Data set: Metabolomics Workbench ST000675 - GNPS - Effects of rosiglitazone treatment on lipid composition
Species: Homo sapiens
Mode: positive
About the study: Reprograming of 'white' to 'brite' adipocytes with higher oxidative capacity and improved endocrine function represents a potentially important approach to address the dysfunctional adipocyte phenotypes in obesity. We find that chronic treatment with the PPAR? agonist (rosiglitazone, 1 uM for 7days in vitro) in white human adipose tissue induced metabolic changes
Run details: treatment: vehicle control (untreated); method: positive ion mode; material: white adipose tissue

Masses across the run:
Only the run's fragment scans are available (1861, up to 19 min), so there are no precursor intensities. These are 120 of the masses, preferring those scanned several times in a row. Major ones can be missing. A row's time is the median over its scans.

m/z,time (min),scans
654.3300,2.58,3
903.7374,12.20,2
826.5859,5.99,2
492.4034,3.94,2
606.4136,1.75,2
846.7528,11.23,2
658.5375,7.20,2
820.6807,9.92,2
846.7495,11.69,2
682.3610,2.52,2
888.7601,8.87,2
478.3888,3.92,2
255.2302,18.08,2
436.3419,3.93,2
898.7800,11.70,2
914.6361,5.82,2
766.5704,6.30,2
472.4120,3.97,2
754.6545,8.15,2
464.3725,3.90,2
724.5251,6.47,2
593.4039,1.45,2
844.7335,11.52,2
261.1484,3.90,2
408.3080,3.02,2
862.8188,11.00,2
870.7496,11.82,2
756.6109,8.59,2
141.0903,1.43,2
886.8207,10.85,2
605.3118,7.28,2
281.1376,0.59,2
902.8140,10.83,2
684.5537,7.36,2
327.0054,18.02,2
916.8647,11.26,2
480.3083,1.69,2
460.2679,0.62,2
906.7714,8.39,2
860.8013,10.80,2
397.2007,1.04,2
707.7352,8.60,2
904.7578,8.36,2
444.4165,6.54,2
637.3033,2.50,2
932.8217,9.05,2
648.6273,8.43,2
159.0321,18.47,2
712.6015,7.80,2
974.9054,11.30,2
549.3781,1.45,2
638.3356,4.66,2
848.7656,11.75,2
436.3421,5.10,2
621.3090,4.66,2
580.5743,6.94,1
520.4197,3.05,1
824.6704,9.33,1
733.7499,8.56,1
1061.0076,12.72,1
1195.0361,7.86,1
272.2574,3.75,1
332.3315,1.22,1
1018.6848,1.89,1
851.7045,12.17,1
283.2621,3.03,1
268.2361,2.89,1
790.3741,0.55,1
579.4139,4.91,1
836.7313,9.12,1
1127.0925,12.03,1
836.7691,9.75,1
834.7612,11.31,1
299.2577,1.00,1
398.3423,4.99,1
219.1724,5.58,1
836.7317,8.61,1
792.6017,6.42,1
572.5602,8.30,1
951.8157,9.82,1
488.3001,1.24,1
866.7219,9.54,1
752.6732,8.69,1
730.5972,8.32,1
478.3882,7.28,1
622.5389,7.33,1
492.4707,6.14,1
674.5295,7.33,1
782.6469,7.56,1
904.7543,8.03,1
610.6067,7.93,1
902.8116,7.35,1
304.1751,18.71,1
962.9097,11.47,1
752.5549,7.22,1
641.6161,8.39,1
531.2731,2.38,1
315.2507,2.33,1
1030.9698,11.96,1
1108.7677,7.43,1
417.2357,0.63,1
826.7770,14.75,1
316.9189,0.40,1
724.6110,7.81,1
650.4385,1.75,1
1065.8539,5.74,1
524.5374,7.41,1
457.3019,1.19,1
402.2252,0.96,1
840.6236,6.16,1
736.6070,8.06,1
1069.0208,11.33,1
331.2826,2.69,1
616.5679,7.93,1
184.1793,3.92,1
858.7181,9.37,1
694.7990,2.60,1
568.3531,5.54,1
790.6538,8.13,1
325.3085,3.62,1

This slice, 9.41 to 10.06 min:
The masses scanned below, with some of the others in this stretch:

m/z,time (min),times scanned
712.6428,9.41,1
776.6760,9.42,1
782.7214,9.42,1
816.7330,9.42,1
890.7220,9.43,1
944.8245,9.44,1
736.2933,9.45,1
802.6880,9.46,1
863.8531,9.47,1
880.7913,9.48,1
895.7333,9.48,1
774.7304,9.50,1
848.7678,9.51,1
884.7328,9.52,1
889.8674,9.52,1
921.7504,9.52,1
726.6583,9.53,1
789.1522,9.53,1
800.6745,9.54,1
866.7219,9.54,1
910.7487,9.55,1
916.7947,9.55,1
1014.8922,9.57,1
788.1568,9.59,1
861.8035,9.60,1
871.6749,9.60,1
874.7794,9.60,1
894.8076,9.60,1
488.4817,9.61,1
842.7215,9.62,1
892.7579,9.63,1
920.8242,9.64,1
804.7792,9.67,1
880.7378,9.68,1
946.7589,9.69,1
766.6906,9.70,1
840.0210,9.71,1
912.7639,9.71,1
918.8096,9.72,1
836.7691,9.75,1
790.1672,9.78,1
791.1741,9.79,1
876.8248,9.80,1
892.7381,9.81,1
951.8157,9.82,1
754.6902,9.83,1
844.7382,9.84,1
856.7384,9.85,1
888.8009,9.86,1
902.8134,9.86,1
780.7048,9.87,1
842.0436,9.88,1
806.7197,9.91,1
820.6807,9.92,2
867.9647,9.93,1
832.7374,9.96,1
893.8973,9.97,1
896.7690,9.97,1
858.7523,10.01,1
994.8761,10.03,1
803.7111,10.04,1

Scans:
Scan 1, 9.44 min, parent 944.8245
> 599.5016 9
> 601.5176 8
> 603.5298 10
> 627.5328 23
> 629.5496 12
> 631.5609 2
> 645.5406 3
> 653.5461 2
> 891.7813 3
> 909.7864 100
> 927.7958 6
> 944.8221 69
Ion formula probably C59H110NO7+.
Annotated peaks: 599.5016 = C39H67O4+; 601.5176 = C39H69O4+; 603.5298 = C39H71O4+; 627.5328 = C41H71O4+; 629.5496 = C41H73O4+; 909.7864 = C59H105O6+ (H2O + NH3 lost); 927.7958 = C59H107O7+ (NH3 lost); 944.8221 = precursor

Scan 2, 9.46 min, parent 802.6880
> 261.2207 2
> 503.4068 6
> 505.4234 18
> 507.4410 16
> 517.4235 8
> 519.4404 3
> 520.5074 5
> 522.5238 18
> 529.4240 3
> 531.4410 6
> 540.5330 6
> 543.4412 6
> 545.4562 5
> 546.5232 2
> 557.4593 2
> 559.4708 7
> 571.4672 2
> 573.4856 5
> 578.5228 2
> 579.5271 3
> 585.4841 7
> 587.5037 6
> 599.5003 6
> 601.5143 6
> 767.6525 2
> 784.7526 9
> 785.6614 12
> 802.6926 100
Ion formula probably C50H92NO6+. Estimated probability 0.88.
Annotated peaks: 261.2207 = C18H29O+; 503.4068 = C32H55O4+; 505.4234 = C32H57O4+; 507.4410 = C32H59O4+; 517.4235 = C33H57O4+; 519.4404 = C33H59O4+; 520.5074 = C34H66NO2+; 522.5238 = C34H68NO2+; 529.4240 = C34H57O4+; 531.4410 = C34H59O4+; 540.5330 = C34H70NO3+; 543.4412 = C35H59O4+; 545.4562 = C35H61O4+; 546.5232 = C36H68NO2+; 557.4593 = C36H61O4+; 559.4708 = C36H63O4+; 571.4672 = C37H63O4+; 573.4856 = C37H65O4+; 585.4841 = C38H65O4+; 587.5037 = C38H67O4+; 599.5003 = C39H67O4+; 601.5143 = C39H69O4+; 767.6525 = C50H87O5+ (H2O + NH3 lost); 785.6614 = C50H89O6+ (NH3 lost); 802.6926 = precursor

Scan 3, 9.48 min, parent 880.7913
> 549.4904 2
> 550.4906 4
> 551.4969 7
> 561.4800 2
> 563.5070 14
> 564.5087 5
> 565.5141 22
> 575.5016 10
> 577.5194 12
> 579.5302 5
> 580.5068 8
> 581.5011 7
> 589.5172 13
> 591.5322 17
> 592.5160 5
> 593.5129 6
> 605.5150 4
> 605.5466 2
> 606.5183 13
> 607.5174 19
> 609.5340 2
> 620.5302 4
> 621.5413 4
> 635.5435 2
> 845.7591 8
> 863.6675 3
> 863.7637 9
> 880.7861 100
Losses from the precursor: NH3 to 863.7637, H2O + NH3 to 845.7591. Formula: undetermined. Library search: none.

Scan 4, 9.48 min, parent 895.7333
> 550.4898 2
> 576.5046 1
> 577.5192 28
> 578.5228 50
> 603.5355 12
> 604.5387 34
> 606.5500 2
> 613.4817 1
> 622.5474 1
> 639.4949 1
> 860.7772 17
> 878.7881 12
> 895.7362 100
Ion formula probably C55H100NaO7+.

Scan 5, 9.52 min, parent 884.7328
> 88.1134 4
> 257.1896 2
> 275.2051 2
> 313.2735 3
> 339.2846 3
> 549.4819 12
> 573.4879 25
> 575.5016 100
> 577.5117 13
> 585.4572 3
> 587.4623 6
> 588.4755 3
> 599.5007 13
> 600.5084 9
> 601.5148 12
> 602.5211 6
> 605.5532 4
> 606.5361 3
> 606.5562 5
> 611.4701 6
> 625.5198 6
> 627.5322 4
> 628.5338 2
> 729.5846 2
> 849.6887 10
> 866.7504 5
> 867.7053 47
Ion formula probably C55H98NO7+.
Annotated peaks: 573.4879 = C37H65O4+; 575.5016 = C37H67O4+; 587.4623 = C37H63O5+; 599.5007 = C39H67O4+; 601.5148 = C39H69O4+; 611.4701 = C39H63O5+; 625.5198 = C41H69O4+; 867.7053 = C55H95O7+ (NH3 lost)

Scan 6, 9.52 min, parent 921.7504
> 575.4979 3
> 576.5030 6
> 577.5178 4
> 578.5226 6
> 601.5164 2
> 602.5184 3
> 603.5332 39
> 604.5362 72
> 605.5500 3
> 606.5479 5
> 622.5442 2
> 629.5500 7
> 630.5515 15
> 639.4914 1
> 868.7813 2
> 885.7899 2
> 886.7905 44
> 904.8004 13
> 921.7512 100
Ion formula probably C57H102NaO7+.
Annotated peaks: 575.4979 = C35H68NaO4+; 921.7512 = precursor

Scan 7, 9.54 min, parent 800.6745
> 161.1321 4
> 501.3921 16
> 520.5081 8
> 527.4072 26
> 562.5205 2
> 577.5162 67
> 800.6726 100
Ion formula probably C50H90NO6+.
Annotated peaks: 161.1321 = C12H17+; 501.3921 = C32H53O4+; 520.5081 = C34H66NO2+; 527.4072 = C34H55O4+; 577.5162 = C37H69O4+; 800.6726 = precursor

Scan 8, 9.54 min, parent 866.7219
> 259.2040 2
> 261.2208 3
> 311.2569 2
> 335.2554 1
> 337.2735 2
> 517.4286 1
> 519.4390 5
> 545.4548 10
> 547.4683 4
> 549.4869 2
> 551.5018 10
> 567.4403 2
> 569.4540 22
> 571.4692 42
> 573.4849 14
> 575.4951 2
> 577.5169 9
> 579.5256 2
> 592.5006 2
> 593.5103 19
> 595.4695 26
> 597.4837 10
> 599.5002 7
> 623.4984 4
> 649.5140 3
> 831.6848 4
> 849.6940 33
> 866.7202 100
Lipid: TG 52:7 (C55H92O6, [M+NH4]+). Only the total of carbons and double bonds is known.
Annotated peaks: 261.2208 = C18H29O+; 311.2569 = C19H35O3+; 337.2735 = C21H37O3+; 519.4390 = C33H59O4+; 545.4548 = C35H61O4+; 547.4683 = C35H63O4+; 549.4869 = C35H65O4+; 551.5018 = C35H67O4+; 567.4403 = C37H59O4+; 569.4540 = C37H61O4+; 571.4692 = C37H63O4+; 573.4849 = C37H65O4+; 577.5169 = C37H69O4+; 593.5103 = C37H69O5+; 595.4695 = C39H63O4+; 597.4837 = C39H65O4+; 599.5002 = C39H67O4+; 623.4984 = C41H67O4+; 649.5140 = C43H69O4+; 831.6848 = C55H91O5+ (H2O + NH3 lost); 849.6940 = C55H93O6+ (NH3 lost); 866.7202 = precursor

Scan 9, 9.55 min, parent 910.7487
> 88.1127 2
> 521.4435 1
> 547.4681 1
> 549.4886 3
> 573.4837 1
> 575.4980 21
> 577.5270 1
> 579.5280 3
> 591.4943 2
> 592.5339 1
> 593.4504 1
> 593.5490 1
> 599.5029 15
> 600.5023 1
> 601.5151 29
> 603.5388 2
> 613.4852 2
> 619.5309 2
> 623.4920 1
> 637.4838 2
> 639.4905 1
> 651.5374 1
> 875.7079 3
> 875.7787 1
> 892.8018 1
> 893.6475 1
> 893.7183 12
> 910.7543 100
Likely formula C57H96O7 ([M+NH4]+, ion C57H100NO7+). Estimated probability 0.90.
Annotated peaks: 549.4886 = C35H65O4+; 591.4943 = C37H67O5+; 599.5029 = C39H67O4+; 601.5151 = C39H69O4+; 613.4852 = C39H65O5+; 619.5309 = C39H71O5+; 637.4838 = C41H65O5+; 875.7079 = C57H95O6+ (H2O + NH3 lost); 893.7183 = C57H97O7+ (NH3 lost); 910.7543 = precursor

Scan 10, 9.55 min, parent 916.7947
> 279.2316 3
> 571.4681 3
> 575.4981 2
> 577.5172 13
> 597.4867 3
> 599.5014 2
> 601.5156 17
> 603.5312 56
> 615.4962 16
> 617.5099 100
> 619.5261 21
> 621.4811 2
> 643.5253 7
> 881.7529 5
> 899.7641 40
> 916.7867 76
C57H102O7, [M+NH4]+: TG 54:4;O or an isomer (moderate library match). Only the total of carbons and double bonds is known.
Annotated peaks: 599.5014 = C39H67O4+; 601.5156 = C39H69O4+; 603.5312 = C39H71O4+; 617.5099 = C39H69O5+; 619.5261 = C39H71O5+; 899.7641 = C57H103O7+ (NH3 lost); 916.7867 = precursor

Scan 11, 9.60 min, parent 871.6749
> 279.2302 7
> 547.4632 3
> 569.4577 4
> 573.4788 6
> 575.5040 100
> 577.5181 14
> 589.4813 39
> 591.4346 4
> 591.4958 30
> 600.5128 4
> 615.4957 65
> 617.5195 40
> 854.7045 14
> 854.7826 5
Appears at about the same time as scan 8, and the two masses fit one molecule, C55H92O6, as [M+NH4]+ there and [M+Na]+ here. The ion is then C55H92NaO6+.
Annotated peaks: 591.4346 = C37H60NaO4+

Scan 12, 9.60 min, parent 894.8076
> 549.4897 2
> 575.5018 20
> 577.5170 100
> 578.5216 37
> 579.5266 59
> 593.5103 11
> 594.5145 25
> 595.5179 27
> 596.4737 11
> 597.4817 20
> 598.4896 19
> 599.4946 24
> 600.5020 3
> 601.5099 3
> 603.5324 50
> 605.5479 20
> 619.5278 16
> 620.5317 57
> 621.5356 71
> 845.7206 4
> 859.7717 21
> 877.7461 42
Ion formula probably C55H108NO7+. Estimated probability 0.77.
Annotated peaks: 577.5170 = C37H69O4+; 593.5103 = C37H69O5+; 605.5479 = C39H73O4+; 620.5317 = C39H72O5+•; 621.5356 = C38H71NO5+•; 859.7717 = C55H103O6+ (H2O + NH3 lost)

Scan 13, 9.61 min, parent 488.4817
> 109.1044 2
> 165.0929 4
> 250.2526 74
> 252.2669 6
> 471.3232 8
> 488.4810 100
Tentatively the lipid Cer 33:1;O2 (C33H65NO3, [M+H-2H2O]+). Estimated probability 0.56.
Annotated peaks: 250.2526 = C17H32N+; 252.2669 = C17H34N+; 488.4810 = precursor

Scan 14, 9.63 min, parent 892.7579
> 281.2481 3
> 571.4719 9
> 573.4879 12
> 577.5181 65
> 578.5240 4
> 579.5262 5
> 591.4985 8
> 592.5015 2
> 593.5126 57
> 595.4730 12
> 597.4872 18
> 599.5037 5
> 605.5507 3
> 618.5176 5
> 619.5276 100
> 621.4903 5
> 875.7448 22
Ion formula probably C52H103NNaO8+. Another ion of the same compound would help confirm this. Estimated probability 0.52.
Annotated peaks: 573.4879 = C35H66NaO4+; 591.4985 = C35H68NaO5+; 619.5276 = C37H72NaO5+

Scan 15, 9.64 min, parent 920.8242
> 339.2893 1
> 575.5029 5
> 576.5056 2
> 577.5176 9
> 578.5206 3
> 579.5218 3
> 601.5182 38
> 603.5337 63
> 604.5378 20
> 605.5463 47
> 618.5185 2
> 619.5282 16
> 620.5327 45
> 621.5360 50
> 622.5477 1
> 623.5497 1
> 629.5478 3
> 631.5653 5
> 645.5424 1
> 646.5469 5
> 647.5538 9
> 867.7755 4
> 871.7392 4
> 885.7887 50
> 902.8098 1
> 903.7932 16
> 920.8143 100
Losses from the precursor: H2O + NH3 to 885.7887. Formula: undetermined. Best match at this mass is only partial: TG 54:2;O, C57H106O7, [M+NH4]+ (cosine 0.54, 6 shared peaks). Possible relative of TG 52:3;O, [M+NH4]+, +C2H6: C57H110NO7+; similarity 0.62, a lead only.

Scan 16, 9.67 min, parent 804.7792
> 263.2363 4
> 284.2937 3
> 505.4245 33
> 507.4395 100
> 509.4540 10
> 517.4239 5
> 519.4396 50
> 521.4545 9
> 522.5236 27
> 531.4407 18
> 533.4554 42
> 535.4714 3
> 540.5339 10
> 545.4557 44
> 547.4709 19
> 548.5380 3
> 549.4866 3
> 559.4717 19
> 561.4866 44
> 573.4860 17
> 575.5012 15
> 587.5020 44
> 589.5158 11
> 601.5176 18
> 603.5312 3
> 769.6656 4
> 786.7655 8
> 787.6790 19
Ion formula probably C52H102NO4+. Much of the strong signal is not assigned to this ion.

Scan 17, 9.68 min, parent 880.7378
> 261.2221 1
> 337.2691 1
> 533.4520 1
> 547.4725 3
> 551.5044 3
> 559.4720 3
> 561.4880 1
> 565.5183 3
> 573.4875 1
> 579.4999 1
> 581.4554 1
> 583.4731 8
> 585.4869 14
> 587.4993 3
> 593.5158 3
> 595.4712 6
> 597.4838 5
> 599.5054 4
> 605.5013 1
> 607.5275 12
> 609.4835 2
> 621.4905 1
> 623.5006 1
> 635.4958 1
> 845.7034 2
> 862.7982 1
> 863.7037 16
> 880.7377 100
The ion is C56H98NO6+. Estimated probability 0.98.
Annotated peaks: 261.2221 = C18H29O+; 533.4520 = C34H61O4+; 547.4725 = C35H63O4+; 551.5044 = C35H67O4+; 559.4720 = C36H63O4+; 561.4880 = C36H65O4+; 565.5183 = C36H69O4+; 573.4875 = C37H65O4+; 579.4999 = C36H67O5+; 581.4554 = C38H61O4+; 583.4731 = C38H63O4+; 585.4869 = C38H65O4+; 587.4993 = C38H67O4+; 595.4712 = C39H63O4+; 597.4838 = C39H65O4+; 599.5054 = C39H67O4+; 607.5275 = C38H71O5+; 609.4835 = C40H65O4+; 621.4905 = C41H65O4+; 623.5006 = C41H67O4+; 845.7034 = C56H93O5+ (H2O + NH3 lost); 880.7377 = precursor

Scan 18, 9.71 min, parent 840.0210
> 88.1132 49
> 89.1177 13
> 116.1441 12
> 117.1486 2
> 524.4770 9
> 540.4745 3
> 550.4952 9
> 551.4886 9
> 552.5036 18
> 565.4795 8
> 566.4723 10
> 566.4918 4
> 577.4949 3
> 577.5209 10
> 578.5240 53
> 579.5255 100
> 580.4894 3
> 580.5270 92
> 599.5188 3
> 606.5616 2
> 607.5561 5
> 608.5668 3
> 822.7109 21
By mass alone: 116.1441 C7H18N+, 88.1132 C5H14N+. Formula: undetermined. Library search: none.

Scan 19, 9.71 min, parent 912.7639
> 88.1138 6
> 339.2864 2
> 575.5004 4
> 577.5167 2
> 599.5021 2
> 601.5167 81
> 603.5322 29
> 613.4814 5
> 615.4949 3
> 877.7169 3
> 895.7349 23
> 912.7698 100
Ion formula probably C57H102NO7+.
Annotated peaks: 575.5004 = C37H67O4+; 601.5167 = C39H69O4+; 603.5322 = C39H71O4+; 613.4814 = C39H65O5+; 895.7349 = C57H99O7+ (NH3 lost); 912.7698 = precursor

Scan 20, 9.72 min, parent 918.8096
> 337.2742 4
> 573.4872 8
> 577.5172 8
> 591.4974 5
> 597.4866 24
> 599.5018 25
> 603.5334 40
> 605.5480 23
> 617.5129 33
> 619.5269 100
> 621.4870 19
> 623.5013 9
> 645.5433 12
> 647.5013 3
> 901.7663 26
Ion formula probably C57H108NO7+.
Annotated peaks: 573.4872 = C37H65O4+; 577.5172 = C37H69O4+; 591.4974 = C37H67O5+; 603.5334 = C39H71O4+; 605.5480 = C39H73O4+; 617.5129 = C39H69O5+; 619.5269 = C39H71O5+; 645.5433 = C41H73O5+

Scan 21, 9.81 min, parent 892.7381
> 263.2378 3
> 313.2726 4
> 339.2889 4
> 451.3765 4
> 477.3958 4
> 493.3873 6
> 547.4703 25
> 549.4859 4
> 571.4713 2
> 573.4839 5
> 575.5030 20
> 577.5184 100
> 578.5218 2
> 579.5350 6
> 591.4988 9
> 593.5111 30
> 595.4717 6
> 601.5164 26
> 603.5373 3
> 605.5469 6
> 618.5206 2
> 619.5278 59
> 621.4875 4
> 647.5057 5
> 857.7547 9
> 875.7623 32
Ion formula probably C55H99NNaO6+. Another ion of the same compound would help confirm this. Estimated probability 0.82.

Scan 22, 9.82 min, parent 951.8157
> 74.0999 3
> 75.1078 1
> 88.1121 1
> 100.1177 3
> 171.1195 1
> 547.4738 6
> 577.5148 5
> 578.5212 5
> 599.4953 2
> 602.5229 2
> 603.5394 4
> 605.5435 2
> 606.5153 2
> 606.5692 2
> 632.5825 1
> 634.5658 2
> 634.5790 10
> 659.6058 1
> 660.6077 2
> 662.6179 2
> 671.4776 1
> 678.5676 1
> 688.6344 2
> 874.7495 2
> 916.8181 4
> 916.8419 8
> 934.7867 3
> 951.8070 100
Losses from the precursor: NH3 to 934.7867. By mass alone: 88.1121 C5H14N+. Formula: undetermined. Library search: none.

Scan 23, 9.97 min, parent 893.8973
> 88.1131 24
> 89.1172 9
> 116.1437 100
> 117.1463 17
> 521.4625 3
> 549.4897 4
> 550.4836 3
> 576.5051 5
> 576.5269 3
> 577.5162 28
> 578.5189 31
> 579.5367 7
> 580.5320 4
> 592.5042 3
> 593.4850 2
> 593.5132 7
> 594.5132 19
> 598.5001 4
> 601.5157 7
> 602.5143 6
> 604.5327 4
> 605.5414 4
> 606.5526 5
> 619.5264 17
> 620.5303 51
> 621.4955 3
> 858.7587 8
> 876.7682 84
By mass alone: 116.1437 C7H18N+, 88.1131 C5H14N+. Formula: undetermined. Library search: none.

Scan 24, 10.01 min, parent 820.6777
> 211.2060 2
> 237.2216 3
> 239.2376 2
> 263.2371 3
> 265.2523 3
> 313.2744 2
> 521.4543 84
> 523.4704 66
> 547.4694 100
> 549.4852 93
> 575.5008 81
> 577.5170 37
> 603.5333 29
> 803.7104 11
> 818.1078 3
Formula: undetermined. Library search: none. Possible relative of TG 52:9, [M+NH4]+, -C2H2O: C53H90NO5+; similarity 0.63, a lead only.

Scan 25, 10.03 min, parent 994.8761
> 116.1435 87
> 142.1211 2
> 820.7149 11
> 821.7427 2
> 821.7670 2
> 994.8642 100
Ion formula probably C64H116NO6+. Estimated probability 0.72.
Annotated peaks: 820.7149 = C54H94NO4+ (C10H22O2 lost)

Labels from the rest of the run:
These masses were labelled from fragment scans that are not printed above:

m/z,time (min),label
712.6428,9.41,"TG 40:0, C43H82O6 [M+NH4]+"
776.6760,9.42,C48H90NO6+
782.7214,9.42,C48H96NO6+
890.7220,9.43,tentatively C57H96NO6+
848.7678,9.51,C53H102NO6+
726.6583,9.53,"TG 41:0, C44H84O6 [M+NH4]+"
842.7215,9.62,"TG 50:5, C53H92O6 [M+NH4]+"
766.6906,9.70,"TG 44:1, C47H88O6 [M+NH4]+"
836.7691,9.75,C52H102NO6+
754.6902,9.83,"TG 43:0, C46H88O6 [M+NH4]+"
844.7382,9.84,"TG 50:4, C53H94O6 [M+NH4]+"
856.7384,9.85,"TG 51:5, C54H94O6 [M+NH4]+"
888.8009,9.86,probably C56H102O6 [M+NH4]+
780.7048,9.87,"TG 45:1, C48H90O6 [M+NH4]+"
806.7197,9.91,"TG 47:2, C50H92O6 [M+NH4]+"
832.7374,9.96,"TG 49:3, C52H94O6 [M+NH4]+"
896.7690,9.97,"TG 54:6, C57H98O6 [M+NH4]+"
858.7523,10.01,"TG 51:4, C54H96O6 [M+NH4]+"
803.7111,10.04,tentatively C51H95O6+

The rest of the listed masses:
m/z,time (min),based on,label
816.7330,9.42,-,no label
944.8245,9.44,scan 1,tentatively C59H110NO7+
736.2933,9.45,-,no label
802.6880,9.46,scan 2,tentatively C50H92NO6+
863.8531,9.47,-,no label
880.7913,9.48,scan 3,no label
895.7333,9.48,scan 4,tentatively C55H100NaO7+
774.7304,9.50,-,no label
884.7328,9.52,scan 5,tentatively C55H98NO7+
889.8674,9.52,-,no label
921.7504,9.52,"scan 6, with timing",probably [M+Na]+ of the molecule that gives 916.7947 (tentatively TG 54:4;O or an isomer)
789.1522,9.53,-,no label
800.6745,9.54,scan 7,tentatively C50H90NO6+
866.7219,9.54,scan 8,"TG 52:7, C55H92O6 [M+NH4]+"
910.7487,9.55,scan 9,probably C57H96O7 [M+NH4]+
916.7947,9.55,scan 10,"tentatively TG 54:4;O or an isomer, C57H102O7 [M+NH4]+"
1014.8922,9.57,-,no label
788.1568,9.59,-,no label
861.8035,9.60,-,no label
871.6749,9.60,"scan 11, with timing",probably [M+Na]+ of the molecule that gives 866.7219 (TG 52:7)
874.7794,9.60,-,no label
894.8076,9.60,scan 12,tentatively C55H108NO7+
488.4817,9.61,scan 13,"tentatively Cer 33:1;O2, C33H65NO3 [M+H-2H2O]+"
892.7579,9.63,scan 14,tentatively C52H103NNaO8+
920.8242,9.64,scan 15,no label
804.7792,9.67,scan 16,tentatively C52H102NO4+ (the spectrum may be mixed)
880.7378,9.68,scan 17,C56H98NO6+
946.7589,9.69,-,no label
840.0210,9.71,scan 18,no label
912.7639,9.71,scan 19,tentatively C57H102NO7+
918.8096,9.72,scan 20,tentatively C57H108NO7+
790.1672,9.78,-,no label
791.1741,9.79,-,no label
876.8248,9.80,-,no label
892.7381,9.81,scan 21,tentatively C55H99NNaO6+
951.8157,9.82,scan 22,no label
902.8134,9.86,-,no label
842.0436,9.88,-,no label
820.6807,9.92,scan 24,no label
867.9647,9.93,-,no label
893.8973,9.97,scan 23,no label
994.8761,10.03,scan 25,tentatively C64H116NO6+

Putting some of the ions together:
- At 9.54 min, 2 masses probably come from one molecule, TG 52:7 (C55H92O6): 866.7219 [M+NH4]+ and 871.6749 [M+Na]+.
- At 9.55 min, 2 masses probably come from one molecule, tentatively TG 54:4;O or an isomer (C57H102O7): 916.7947 [M+NH4]+ and 921.7504 [M+Na]+.